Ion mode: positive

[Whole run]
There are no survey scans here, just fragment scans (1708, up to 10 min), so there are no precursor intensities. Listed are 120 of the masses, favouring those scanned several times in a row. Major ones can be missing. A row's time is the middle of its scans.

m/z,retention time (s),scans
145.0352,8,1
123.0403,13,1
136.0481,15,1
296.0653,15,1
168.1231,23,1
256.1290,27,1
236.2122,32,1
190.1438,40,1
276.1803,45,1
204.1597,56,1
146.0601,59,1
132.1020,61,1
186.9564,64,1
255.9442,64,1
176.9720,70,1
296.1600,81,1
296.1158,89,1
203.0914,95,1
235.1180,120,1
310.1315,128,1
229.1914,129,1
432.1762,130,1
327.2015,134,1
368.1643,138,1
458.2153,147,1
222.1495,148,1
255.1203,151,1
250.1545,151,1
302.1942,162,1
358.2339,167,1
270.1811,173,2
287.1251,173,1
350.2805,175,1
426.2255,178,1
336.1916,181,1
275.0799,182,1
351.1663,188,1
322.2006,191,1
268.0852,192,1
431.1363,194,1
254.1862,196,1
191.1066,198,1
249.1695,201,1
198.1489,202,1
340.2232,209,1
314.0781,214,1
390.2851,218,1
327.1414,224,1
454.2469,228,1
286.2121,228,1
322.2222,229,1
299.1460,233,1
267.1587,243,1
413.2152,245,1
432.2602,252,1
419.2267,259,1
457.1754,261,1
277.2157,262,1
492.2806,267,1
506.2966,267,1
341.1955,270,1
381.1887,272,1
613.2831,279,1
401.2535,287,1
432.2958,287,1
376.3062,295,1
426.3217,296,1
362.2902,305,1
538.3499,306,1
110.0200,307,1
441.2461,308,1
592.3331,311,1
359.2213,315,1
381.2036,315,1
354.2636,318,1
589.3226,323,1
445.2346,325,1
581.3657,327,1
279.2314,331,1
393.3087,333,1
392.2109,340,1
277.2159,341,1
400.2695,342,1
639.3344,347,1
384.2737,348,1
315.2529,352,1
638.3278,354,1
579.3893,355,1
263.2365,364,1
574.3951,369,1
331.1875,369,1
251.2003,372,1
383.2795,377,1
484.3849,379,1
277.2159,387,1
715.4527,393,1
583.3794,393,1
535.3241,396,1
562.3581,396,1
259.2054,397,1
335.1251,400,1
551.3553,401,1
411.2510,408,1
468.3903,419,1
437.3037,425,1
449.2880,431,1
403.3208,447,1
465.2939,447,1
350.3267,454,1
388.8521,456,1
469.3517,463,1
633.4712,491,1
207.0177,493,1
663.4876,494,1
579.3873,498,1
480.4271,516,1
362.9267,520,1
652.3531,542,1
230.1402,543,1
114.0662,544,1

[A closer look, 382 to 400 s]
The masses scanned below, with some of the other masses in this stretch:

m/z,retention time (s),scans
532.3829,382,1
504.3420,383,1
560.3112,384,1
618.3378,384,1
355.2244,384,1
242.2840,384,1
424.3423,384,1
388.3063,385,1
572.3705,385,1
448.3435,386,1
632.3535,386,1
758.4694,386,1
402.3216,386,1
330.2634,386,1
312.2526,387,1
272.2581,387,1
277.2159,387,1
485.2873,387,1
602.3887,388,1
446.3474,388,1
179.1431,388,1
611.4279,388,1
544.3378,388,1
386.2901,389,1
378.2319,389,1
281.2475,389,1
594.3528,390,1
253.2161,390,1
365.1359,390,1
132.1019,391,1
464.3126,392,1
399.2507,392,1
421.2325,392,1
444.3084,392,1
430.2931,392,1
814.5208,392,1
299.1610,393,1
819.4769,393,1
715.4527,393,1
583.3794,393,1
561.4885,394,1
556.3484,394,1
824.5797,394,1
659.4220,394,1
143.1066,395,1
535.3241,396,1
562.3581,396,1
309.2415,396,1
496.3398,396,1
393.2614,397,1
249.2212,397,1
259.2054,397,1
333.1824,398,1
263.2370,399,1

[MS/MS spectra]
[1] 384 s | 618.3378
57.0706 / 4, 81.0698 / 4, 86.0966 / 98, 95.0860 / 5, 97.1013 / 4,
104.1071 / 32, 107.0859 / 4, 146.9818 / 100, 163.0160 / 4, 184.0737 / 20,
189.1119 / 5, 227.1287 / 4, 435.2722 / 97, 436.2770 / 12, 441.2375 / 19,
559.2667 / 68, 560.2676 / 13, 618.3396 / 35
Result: A weak lead: PC 20:1;O2, C28H54NO10P, [M+Na]+.
Peaks: 618.3396 precursor | 559.2667 C25H45NaO10P+ (C3H9N lost) | 441.2375 C21H39NaO6P+ (C7H15NO4 lost) | 189.1119 C9H17O4+ | 146.9818 C2H5NaO4P+ | 107.0859 C8H11+ | 104.1071 C5H14NO+ | 97.1013 C7H13+ | 95.0860 C7H11+ | 86.0966 C5H12N+ | 81.0698 C6H9+

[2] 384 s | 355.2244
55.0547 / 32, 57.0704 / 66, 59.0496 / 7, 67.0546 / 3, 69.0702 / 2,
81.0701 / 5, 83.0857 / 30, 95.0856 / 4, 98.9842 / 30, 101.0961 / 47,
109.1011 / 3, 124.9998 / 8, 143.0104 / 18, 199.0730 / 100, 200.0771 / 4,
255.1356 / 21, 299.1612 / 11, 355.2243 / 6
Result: Likely formula C16H35O6P ([M+H]+, ion C16H36O6P+).
Candidates for C16H35O6P [M+H]+, with the chance of each: CCCCOCCOP(=O)(OCCCC)OCCOCCCC (in silico): 0.21 | none of these: 0.79
Peaks: 355.2243 precursor | 299.1612 C12H28O6P+ (C4H8 lost) | 255.1356 C10H24O5P+ (C6H12O lost) | 199.0730 C6H16O5P+ (C10H20O lost) | 143.0104 C2H8O5P+ | 124.9998 C2H6O4P+ | 101.0961 C6H13O+ | 98.9842 H4O4P+ | 95.0856 C7H11+ | 83.0857 C6H11+ | 81.0701 C6H9+ | 59.0496 C3H7O+ | 57.0704 C4H9+ | 55.0547 C4H7+

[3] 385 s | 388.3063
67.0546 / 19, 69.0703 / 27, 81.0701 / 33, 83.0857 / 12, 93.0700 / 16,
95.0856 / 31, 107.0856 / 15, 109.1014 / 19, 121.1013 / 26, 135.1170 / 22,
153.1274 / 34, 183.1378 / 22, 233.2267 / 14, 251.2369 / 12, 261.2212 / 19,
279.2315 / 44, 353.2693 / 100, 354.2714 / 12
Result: Likely the lipid MG 18:2;O (C21H38O5, [M+NH4]+).
Peaks: 353.2693 C21H37O4+ (H2O + NH3 lost) | 279.2315 C18H31O2+ | 261.2212 C18H29O+ | 251.2369 C17H31O+ (C4H11NO4 lost) | 183.1378 C11H19O2+ | 153.1274 C10H17O+ | 135.1170 C10H15+ | 121.1013 C9H13+ | 109.1014 C8H13+ | 107.0856 C8H11+ | 95.0856 C7H11+ | 93.0700 C7H9+ | 83.0857 C6H11+ | 81.0701 C6H9+ | 69.0703 C5H9+ | 67.0546 C5H7+

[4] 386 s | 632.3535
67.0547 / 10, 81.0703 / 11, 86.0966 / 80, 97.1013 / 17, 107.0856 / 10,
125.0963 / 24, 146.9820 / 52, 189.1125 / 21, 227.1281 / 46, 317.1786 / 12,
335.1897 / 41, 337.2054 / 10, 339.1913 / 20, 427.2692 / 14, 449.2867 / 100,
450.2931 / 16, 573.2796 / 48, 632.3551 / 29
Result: A weak lead: PC 21:1;O2, C29H56NO10P, [M+Na]+.
Peaks: 632.3551 precursor | 573.2796 C26H47NaO10P+ (C3H9N lost) | 449.2867 C24H42NaO6+ (C5H14NO4P lost) | 317.1786 C22H23NO+• | 227.1281 C12H19O4+ | 189.1125 C9H17O4+ | 146.9820 C2H5NaO4P+ | 125.0963 C8H13O+ | 107.0856 C8H11+ | 97.1013 C7H13+ | 86.0966 C5H12N+ | 81.0703 C6H9+ | 67.0547 C5H7+

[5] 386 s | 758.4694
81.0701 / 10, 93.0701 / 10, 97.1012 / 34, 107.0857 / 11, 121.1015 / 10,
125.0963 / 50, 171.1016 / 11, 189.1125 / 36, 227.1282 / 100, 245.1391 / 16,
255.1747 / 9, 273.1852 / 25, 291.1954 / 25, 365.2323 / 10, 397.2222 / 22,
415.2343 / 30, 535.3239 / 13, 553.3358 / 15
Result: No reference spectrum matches. Candidate ion formulas, none certain: C39H68NO13+, score 0.61. If C39H68NO13+: fragments: 553.3358 C30H49O9+, 415.2343 C21H35O8+, 397.2222 C21H33O7+, 365.2323 C21H33O5+, 291.1954 C18H27O3+, 273.1852 C18H25O2+, 255.1747 C18H23O+, 245.1391 C12H21O5+, 227.1282 C12H19O4+, 189.1125 C9H17O4+, 171.1016 C9H15O3+, 125.0963 C8H13O+, 121.1015 C9H13+, 107.0857 C8H11+, 97.1012 C7H13+, 93.0701 C7H9+, 81.0701 C6H9+.

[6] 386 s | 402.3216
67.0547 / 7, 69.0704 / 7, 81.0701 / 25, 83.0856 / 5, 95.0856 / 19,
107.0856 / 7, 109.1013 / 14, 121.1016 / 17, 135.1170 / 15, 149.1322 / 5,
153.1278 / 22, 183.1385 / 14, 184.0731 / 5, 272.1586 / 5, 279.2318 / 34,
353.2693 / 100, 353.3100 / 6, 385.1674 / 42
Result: Best ion formula, uncertain: C22H44NO5+.
Peaks: 353.2693 C21H37O4+ | 183.1385 C11H19O2+ | 153.1278 C10H17O+ | 149.1322 C11H17+ | 135.1170 C10H15+ | 121.1016 C9H13+ | 109.1013 C8H13+ | 107.0856 C8H11+ | 95.0856 C7H11+ | 83.0856 C6H11+ | 81.0701 C6H9+ | 69.0704 C5H9+ | 67.0547 C5H7+

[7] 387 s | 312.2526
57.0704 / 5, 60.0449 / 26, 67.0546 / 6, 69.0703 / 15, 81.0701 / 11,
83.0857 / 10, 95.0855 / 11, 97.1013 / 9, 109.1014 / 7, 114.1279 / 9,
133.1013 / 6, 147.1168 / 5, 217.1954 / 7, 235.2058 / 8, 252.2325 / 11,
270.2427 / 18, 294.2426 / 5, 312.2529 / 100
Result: Ion formula C18H34NO3+; adduct and structure open.
Peaks: 312.2529 precursor | 294.2426 C18H32NO2+ (H2O lost) | 270.2427 C16H32NO2+ (C2H2O lost) | 252.2325 C16H30NO+ (C2H4O2 lost) | 235.2058 C16H27O+ (C2H7NO2 lost) | 217.1954 C16H25+ | 147.1168 C11H15+ | 133.1013 C10H13+ | 114.1279 C7H16N+ (C11H18O3 lost) | 109.1014 C8H13+ | 97.1013 C7H13+ | 95.0855 C7H11+ | 83.0857 C6H11+ | 81.0701 C6H9+ | 69.0703 C5H9+ | 67.0546 C5H7+ | 60.0449 C2H6NO+ | 57.0704 C4H9+

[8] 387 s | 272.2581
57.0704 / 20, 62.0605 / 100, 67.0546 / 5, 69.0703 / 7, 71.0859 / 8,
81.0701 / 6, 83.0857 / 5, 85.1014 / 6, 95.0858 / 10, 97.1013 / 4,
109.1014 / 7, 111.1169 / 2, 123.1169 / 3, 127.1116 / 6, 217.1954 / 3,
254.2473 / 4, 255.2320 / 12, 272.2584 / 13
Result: N-acylethanolamine; NAE 14:0; C16H33NO2; [M+H]+.
Peaks: 272.2584 precursor | 255.2320 C16H31O2+ (NH3 lost) | 127.1116 C8H15O+ (C8H19NO lost) | 109.1014 C8H13+ | 97.1013 C7H13+ (C9H21NO2 lost) | 95.0858 C7H11+ | 85.1014 C6H13+ (C10H21NO2 lost) | 83.0857 C6H11+ (C10H23NO2 lost) | 81.0701 C6H9+ | 71.0859 C5H11+ | 69.0703 C5H9+ | 67.0546 C5H7+ | 62.0605 C2H8NO+ | 57.0704 C4H9+

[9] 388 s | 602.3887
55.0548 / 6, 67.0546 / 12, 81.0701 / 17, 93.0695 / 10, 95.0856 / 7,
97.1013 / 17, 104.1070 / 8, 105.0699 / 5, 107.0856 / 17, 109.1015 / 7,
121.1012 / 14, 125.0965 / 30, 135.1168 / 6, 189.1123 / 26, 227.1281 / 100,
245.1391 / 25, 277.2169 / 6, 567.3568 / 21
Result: Likely formula C31H52O10 ([M+NH4]+, ion C31H56NO10+).
Candidates for C31H52O10 [M+NH4]+, with the chance of each: CCC(O)CC1CCC(C(C)C(=O)OC(C)CC2CCC(C(C)C(=O)OC(C)CC3CCC(C(C)C(=O)O)O3)O2)O1: 0.39 | none of these: 0.61
Peaks: 277.2169 C18H29O2+ | 245.1391 C12H21O5+ | 227.1281 C12H19O4+ | 189.1123 C9H17O4+ | 135.1168 C10H15+ | 125.0965 C8H13O+ | 121.1012 C9H13+ | 109.1015 C8H13+ | 107.0856 C8H11+ | 105.0699 C8H9+ | 97.1013 C7H13+ | 95.0856 C7H11+ | 93.0695 C7H9+ | 81.0701 C6H9+ | 67.0546 C5H7+ | 55.0548 C4H7+

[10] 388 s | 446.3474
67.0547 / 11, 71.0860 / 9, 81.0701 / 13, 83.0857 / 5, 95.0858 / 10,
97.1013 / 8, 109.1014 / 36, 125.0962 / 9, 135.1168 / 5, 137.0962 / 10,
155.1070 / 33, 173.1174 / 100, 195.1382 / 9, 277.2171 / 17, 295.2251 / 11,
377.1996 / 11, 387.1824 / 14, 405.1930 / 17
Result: Best ion formula, uncertain: C24H48NO6+.
Candidates for C24H44O6 [M+NH4]+, with the chance of each: Stearolac, CCCCCCCCCCCCCCCCCC(=O)OC(C)C(=O)OC(C)C(=O)O: 0.25 | Sorbitan monooleate, CCCCCCCCC=CCCCCCCCC(=O)OCC(O)C1OCC(O)C1O: 0.07 | none of these: 0.68
Peaks: 195.1382 C12H19O2+ | 173.1174 C9H17O3+ | 155.1070 C9H15O2+ | 137.0962 C9H13O+ | 135.1168 C10H15+ | 125.0962 C8H13O+ | 109.1014 C8H13+ | 97.1013 C7H13+ | 95.0858 C7H11+ | 83.0857 C6H11+ | 81.0701 C6H9+ | 71.0860 C5H11+ | 67.0547 C5H7+

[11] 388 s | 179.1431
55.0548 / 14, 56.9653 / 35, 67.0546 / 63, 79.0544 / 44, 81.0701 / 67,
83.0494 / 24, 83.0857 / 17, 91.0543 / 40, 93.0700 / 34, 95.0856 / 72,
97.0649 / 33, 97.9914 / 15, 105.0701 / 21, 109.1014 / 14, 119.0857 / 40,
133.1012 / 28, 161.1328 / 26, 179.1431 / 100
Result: Ion formula C12H19O+; adduct and structure open.
Peaks: 179.1431 precursor | 161.1328 C12H17+ (H2O lost) | 133.1012 C10H13+ (C2H6O lost) | 119.0857 C9H11+ (C3H8O lost) | 109.1014 C8H13+ (C4H6O lost) | 105.0701 C8H9+ (C4H10O lost) | 97.0649 C6H9O+ (C6H10 lost) | 95.0856 C7H11+ (C5H8O lost) | 93.0700 C7H9+ (C5H10O lost) | 91.0543 C7H7+ (C5H12O lost) | 83.0857 C6H11+ (C6H8O lost) | 83.0494 C5H7O+ (C7H12 lost) | 81.0701 C6H9+ (C6H10O lost) | 79.0544 C6H7+ (C6H12O lost) | 67.0546 C5H7+ (C7H12O lost) | 55.0548 C4H7+ (C8H12O lost)

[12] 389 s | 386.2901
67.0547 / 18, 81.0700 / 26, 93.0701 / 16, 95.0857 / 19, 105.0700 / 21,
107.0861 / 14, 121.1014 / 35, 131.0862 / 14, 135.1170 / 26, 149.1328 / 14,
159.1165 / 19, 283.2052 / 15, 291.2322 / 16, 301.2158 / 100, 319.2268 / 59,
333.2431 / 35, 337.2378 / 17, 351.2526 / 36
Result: Ion formula C21H40NO5+; adduct and structure open.
Peaks: 351.2526 C21H35O4+ (H2O + NH3 lost) | 337.2378 C20H33O4+ | 333.2431 C21H33O3+ (2 H2O + NH3 lost) | 319.2268 C20H31O3+ | 301.2158 C20H29O2+ | 291.2322 C19H31O2+ | 283.2052 C20H27O+ | 159.1165 C12H15+ | 149.1328 C11H17+ | 135.1170 C10H15+ | 131.0862 C10H11+ | 121.1014 C9H13+ | 107.0861 C8H11+ | 105.0700 C8H9+ | 95.0857 C7H11+ | 93.0701 C7H9+ | 81.0700 C6H9+ | 67.0547 C5H7+

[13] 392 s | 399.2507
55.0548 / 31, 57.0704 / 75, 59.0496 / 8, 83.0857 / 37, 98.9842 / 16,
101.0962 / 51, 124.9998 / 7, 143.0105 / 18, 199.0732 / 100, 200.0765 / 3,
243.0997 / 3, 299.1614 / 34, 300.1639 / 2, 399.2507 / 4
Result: Likely Tri(butoxyethyl)phosphate, CCCCOCCOP(=O)(OCCOCCCC)OCCOCCCC (C18H39O7P, [M+H]+).
Candidates for C18H39O7P [M+H]+, with the chance of each: Tri(butoxyethyl)phosphate, CCCCOCCOP(=O)(OCCOCCCC)OCCOCCCC: 0.86 | none of these: 0.14
Peaks: 399.2507 precursor | 299.1614 C12H28O6P+ (*OP(=O)(OCCOCCCC)OCCOCCCC) | 199.0732 C6H16O5P+ | 143.0105 C2H8O5P+ | 124.9998 C2H6O4P+ | 101.0962 C6H13O+ (*CCOCCCC) | 98.9842 H4O4P+ | 83.0857 C6H11+ | 59.0496 C3H7O+ | 57.0704 C4H9+ (*CCCC) | 55.0548 C4H7+

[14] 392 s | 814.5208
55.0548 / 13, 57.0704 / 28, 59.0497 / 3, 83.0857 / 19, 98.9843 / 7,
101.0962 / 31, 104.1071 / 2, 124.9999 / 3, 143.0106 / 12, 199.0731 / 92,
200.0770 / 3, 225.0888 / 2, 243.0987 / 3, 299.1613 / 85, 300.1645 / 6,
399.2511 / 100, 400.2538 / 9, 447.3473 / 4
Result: Elutes with scan 13, and together they fit one molecule, C18H39O7P, as [M+H]+ there and [2M+NH4]+ here. [2M+NH4]+ of C18H39O7P; best candidate, uncertain: Tri(butoxyethyl)phosphate, CCCCOCCOP(=O)(OCCOCCCC)OCCOCCCC. Another ion of the same compound would help confirm this.
Peaks: 399.2511 C18H40O7P+ | 299.1613 C12H28O6P+ | 199.0731 C6H16O5P+ | 143.0106 C2H8O5P+ | 101.0962 C6H13O+ | 98.9843 H4O4P+ | 83.0857 C6H11+ | 57.0704 C4H9+ | 55.0548 C4H7+

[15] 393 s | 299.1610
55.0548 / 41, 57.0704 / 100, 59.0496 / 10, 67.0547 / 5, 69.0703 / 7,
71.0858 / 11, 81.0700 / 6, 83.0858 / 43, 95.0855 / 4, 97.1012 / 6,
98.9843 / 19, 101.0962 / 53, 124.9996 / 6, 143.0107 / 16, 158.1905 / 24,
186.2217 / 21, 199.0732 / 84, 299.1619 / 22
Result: C12H27O6P, seen as [M+H]+. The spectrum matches Bis(2-butoxyethyl) hydrogen phosphate, CCCCOCCOP(=O)(O)OCCOCCCC (MSI level 2).
Peaks: 299.1619 precursor | 199.0732 C6H16O5P+ (*OP(=O)(O)OCCOCCCC) | 143.0107 C2H8O5P+ (C10H20O lost) | 101.0962 C6H13O+ (*CCOCCCC) | 98.9843 H4O4P+ | 83.0858 C6H11+ | 59.0496 C3H7O+ | 57.0704 C4H9+ (*CCCC) | 55.0548 C4H7+

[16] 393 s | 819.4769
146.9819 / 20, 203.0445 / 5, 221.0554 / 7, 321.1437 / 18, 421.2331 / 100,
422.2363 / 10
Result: Appears at about the same time as scan 13, and the two masses fit one molecule, C18H39O7P, as [M+H]+ there and [2M+Na]+ here. So this ion is probably C36H78NaO14P2+.
Peaks: 321.1437 C12H27NaO6P+ | 221.0554 C6H15NaO5P+

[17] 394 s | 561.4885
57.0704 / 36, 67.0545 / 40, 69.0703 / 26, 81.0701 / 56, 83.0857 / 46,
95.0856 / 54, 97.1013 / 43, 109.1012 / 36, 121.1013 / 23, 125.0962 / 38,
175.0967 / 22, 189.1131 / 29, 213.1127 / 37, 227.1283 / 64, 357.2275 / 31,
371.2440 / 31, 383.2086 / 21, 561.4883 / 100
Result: Best ion formula, uncertain: C36H65O4+.
Peaks: 561.4883 precursor | 227.1283 C12H19O4+ | 213.1127 C11H17O4+ | 189.1131 C9H17O4+ | 175.0967 C8H15O4+ | 125.0962 C8H13O+ | 121.1013 C9H13+ | 109.1012 C8H13+ | 97.1013 C7H13+ | 95.0856 C7H11+ | 83.0857 C6H11+ | 81.0701 C6H9+ | 69.0703 C5H9+ | 67.0545 C5H7+ | 57.0704 C4H9+

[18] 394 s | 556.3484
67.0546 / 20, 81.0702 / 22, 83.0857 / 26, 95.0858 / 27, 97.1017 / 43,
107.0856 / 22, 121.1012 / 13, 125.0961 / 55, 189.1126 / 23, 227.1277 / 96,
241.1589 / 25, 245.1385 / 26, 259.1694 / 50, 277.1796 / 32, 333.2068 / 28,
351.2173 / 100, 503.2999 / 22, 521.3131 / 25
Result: Best ion formula, uncertain: C29H50NO9+.
Peaks: 521.3131 C29H45O8+ (H2O + NH3 lost) | 503.2999 C29H43O7+ (2 H2O + NH3 lost) | 351.2173 C20H31O5+ | 333.2068 C20H29O4+ | 277.1796 C17H25O3+ | 259.1694 C17H23O2+ | 245.1385 C12H21O5+ | 241.1589 C17H21O+ | 227.1277 C12H19O4+ | 189.1126 C9H17O4+ | 125.0961 C8H13O+ | 121.1012 C9H13+ | 107.0856 C8H11+ | 97.1017 C7H13+ | 95.0858 C7H11+ | 83.0857 C6H11+ | 81.0702 C6H9+ | 67.0546 C5H7+

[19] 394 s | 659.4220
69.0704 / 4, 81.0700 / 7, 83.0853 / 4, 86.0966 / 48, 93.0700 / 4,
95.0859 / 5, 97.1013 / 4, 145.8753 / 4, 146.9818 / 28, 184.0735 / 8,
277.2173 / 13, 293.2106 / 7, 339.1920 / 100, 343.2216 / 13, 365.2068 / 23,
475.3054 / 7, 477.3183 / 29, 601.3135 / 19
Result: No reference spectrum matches. Formula: undetermined. Small ions: 95.0859 C7H11+, 86.0966 C5H12N+, 81.0700 C6H9+.

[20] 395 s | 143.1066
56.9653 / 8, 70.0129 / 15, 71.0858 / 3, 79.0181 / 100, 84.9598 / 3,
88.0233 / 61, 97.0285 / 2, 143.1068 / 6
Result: Best ion formula, uncertain: C8H15O2+. This spectrum alone may not be enough to confirm it. Some main peaks are unassigned, so the spectrum may be mixed.

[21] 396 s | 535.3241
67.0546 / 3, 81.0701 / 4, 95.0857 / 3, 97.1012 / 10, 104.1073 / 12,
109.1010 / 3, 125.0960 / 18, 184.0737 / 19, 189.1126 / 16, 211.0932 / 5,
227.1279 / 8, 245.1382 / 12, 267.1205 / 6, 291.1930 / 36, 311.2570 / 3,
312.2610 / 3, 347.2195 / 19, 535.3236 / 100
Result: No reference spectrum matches. Formula: undetermined. Small ions: 109.1010 C8H13+, 104.1073 C5H14NO+, 97.1012 C7H13+, 95.0857 C7H11+, 81.0701 C6H9+, 67.0546 C5H7+. Possible markers: 104.1073 (choline).

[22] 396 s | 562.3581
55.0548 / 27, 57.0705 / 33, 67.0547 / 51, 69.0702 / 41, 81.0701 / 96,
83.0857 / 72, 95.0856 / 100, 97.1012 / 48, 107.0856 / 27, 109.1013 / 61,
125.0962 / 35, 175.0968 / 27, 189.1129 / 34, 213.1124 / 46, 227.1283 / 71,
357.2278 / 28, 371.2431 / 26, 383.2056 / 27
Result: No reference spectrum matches. Candidate ion formulas, none certain: C28H52NO10+, score 0.68. If right, neutral C28H48O10, [M+NH4]+. If C28H52NO10+: fragments: 371.2431 C20H35O6+, 357.2278 C19H33O6+, 227.1283 C12H19O4+, 213.1124 C11H17O4+, 189.1129 C9H17O4+, 175.0968 C8H15O4+, 125.0962 C8H13O+, 109.1013 C8H13+, 107.0856 C8H11+, 97.1012 C7H13+, 95.0856 C7H11+, 83.0857 C6H11+, 81.0701 C6H9+, 69.0702 C5H9+, 67.0547 C5H7+, 57.0705 C4H9+, 55.0548 C4H7+.

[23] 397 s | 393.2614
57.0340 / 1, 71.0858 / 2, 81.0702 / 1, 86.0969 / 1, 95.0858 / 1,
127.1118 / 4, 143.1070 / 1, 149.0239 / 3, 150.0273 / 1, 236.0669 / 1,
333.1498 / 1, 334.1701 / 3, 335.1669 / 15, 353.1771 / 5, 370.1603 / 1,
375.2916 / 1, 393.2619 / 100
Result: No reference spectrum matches. Formula: undetermined. Small ions: 81.0702 C6H9+, 71.0858 C5H11+.

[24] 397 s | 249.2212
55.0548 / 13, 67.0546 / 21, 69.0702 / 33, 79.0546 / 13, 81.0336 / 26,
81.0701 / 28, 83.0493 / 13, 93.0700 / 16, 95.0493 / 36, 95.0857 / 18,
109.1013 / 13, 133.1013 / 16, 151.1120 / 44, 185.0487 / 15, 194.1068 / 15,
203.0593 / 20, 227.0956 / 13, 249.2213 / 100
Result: Ion formula C17H29O+; adduct and structure open.
Peaks: 249.2213 precursor | 151.1120 C10H15O+ (C7H14 lost) | 133.1013 C10H13+ (C7H16O lost) | 109.1013 C8H13+ (C9H16O lost) | 95.0857 C7H11+ (C10H18O lost) | 95.0493 C6H7O+ (C11H22 lost) | 93.0700 C7H9+ (C10H20O lost) | 83.0493 C5H7O+ (C12H22 lost) | 81.0701 C6H9+ (C11H20O lost) | 81.0336 C5H5O+ (C12H24 lost) | 79.0546 C6H7+ (C11H22O lost) | 69.0702 C5H9+ (C12H20O lost) | 67.0546 C5H7+ (C12H22O lost) | 55.0548 C4H7+ (C13H22O lost)

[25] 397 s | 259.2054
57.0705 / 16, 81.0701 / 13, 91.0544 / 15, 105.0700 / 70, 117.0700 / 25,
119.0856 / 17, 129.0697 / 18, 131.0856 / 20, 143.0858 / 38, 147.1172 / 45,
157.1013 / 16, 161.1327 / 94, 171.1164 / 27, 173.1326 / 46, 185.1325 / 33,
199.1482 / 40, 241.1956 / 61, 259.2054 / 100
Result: Ion formula C18H27O+; adduct and structure open.
Peaks: 259.2054 precursor | 241.1956 C18H25+ (H2O lost) | 199.1482 C15H19+ (C3H8O lost) | 185.1325 C14H17+ (C4H10O lost) | 173.1326 C13H17+ (C5H10O lost) | 171.1164 C13H15+ (C5H12O lost) | 161.1327 C12H17+ (C6H10O lost) | 157.1013 C12H13+ (C6H14O lost) | 147.1172 C11H15+ (C7H12O lost) | 143.0858 C11H11+ (C7H16O lost) | 131.0856 C10H11+ (C8H16O lost) | 129.0697 C10H9+ (C8H18O lost) | 119.0856 C9H11+ (C9H16O lost) | 117.0700 C9H9+ (C9H18O lost) | 105.0700 C8H9+ (C10H18O lost) | 91.0544 C7H7+ (C11H20O lost) | 81.0701 C6H9+ (C12H18O lost) | 57.0705 C4H9+

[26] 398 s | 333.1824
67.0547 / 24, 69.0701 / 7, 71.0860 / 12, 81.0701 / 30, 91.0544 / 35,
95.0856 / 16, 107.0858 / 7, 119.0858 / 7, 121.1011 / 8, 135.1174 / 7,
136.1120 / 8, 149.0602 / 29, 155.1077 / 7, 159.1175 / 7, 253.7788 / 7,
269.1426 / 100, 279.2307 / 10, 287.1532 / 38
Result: Ion formula C18H30KO3+; adduct and structure open. Another ion of the same compound would help confirm this.

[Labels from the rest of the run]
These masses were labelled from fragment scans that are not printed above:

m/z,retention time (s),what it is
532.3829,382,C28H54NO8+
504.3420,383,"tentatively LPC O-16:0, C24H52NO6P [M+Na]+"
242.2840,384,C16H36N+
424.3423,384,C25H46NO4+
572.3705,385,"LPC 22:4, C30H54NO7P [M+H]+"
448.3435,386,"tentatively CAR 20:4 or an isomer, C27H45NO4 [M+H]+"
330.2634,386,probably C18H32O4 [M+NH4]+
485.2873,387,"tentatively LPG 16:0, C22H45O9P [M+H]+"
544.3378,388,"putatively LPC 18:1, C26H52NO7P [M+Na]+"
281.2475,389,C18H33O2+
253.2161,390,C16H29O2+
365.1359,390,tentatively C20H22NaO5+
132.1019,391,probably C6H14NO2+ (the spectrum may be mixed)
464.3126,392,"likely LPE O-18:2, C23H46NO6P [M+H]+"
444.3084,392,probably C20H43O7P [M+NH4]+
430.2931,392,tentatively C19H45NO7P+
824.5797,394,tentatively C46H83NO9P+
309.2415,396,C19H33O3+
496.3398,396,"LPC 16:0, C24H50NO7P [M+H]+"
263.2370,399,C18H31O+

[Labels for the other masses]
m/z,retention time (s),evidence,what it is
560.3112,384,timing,probably [M+K]+ of the molecule that gives 544.3378 (putatively LPC 18:1)
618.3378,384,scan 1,"tentatively PC 20:1;O2, C28H54NO10P [M+Na]+"
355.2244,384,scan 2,probably C16H35O6P [M+H]+
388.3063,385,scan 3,"likely MG 18:2;O, C21H38O5 [M+NH4]+"
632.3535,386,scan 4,"tentatively PC 21:1;O2, C29H56NO10P [M+Na]+"
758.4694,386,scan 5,no label
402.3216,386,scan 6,tentatively C22H44NO5+
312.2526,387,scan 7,C18H34NO3+
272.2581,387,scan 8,"NAE 14:0, C16H33NO2 [M+H]+"
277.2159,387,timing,probably [M+H-2H2O]+ of the molecule that gives 330.2634 (C18H32O4)
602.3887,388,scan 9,probably C31H52O10 [M+NH4]+
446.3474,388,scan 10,tentatively C24H48NO6+
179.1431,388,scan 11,C12H19O+
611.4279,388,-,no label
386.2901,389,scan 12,C21H40NO5+
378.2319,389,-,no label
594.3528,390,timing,probably [M+Na]+ of the molecule that gives 572.3705 (LPC 22:4)
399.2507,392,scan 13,"likely Tri(butoxyethyl)phosphate, C18H39O7P [M+H]+, usually a lab contaminant"
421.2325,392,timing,"probably [M+Na]+ of the molecule that gives 399.2507 (likely Tri(butoxyethyl)phosphate), usually a lab contaminant"
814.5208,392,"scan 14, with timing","probably [2M+NH4]+ of the molecule that gives 399.2507 (likely Tri(butoxyethyl)phosphate), usually a lab contaminant"
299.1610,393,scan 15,"putatively Bis(2-butoxyethyl) hydrogen phosphate, C12H27O6P [M+H]+, usually a lab contaminant"
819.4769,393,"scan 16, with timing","probably [2M+Na]+ of the molecule that gives 399.2507 (likely Tri(butoxyethyl)phosphate), usually a lab contaminant"
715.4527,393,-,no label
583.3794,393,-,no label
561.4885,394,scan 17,tentatively C36H65O4+
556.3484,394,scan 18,tentatively C29H50NO9+
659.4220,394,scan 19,no label
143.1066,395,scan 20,tentatively C8H15O2+ (the spectrum may be mixed)
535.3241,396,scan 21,no label
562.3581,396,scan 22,no label
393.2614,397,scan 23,no label
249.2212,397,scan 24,C17H29O+
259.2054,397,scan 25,C18H27O+
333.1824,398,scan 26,probably C18H30KO3+

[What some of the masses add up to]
- At 385 s, 2 masses probably come from one molecule, LPC 22:4 (C30H54NO7P): 572.3705 [M+H]+ and 594.3528 [M+Na]+.
- At 386 s, 2 masses probably come from one molecule, C18H32O4: 330.2634 [M+NH4]+ and 277.2159 [M+H-2H2O]+.
- At 388 s, 2 masses probably come from one molecule, putatively LPC 18:1 (C26H52NO7P): 544.3378 [M+Na]+ and 560.3112 [M+K]+.
- At 392 s, 4 masses probably come from one molecule, likely Tri(butoxyethyl)phosphate (C18H39O7P), usually a lab contaminant: 399.2507 [M+H]+, 421.2325 [M+Na]+, 819.4769 [2M+Na]+ and 814.5208 [2M+NH4]+.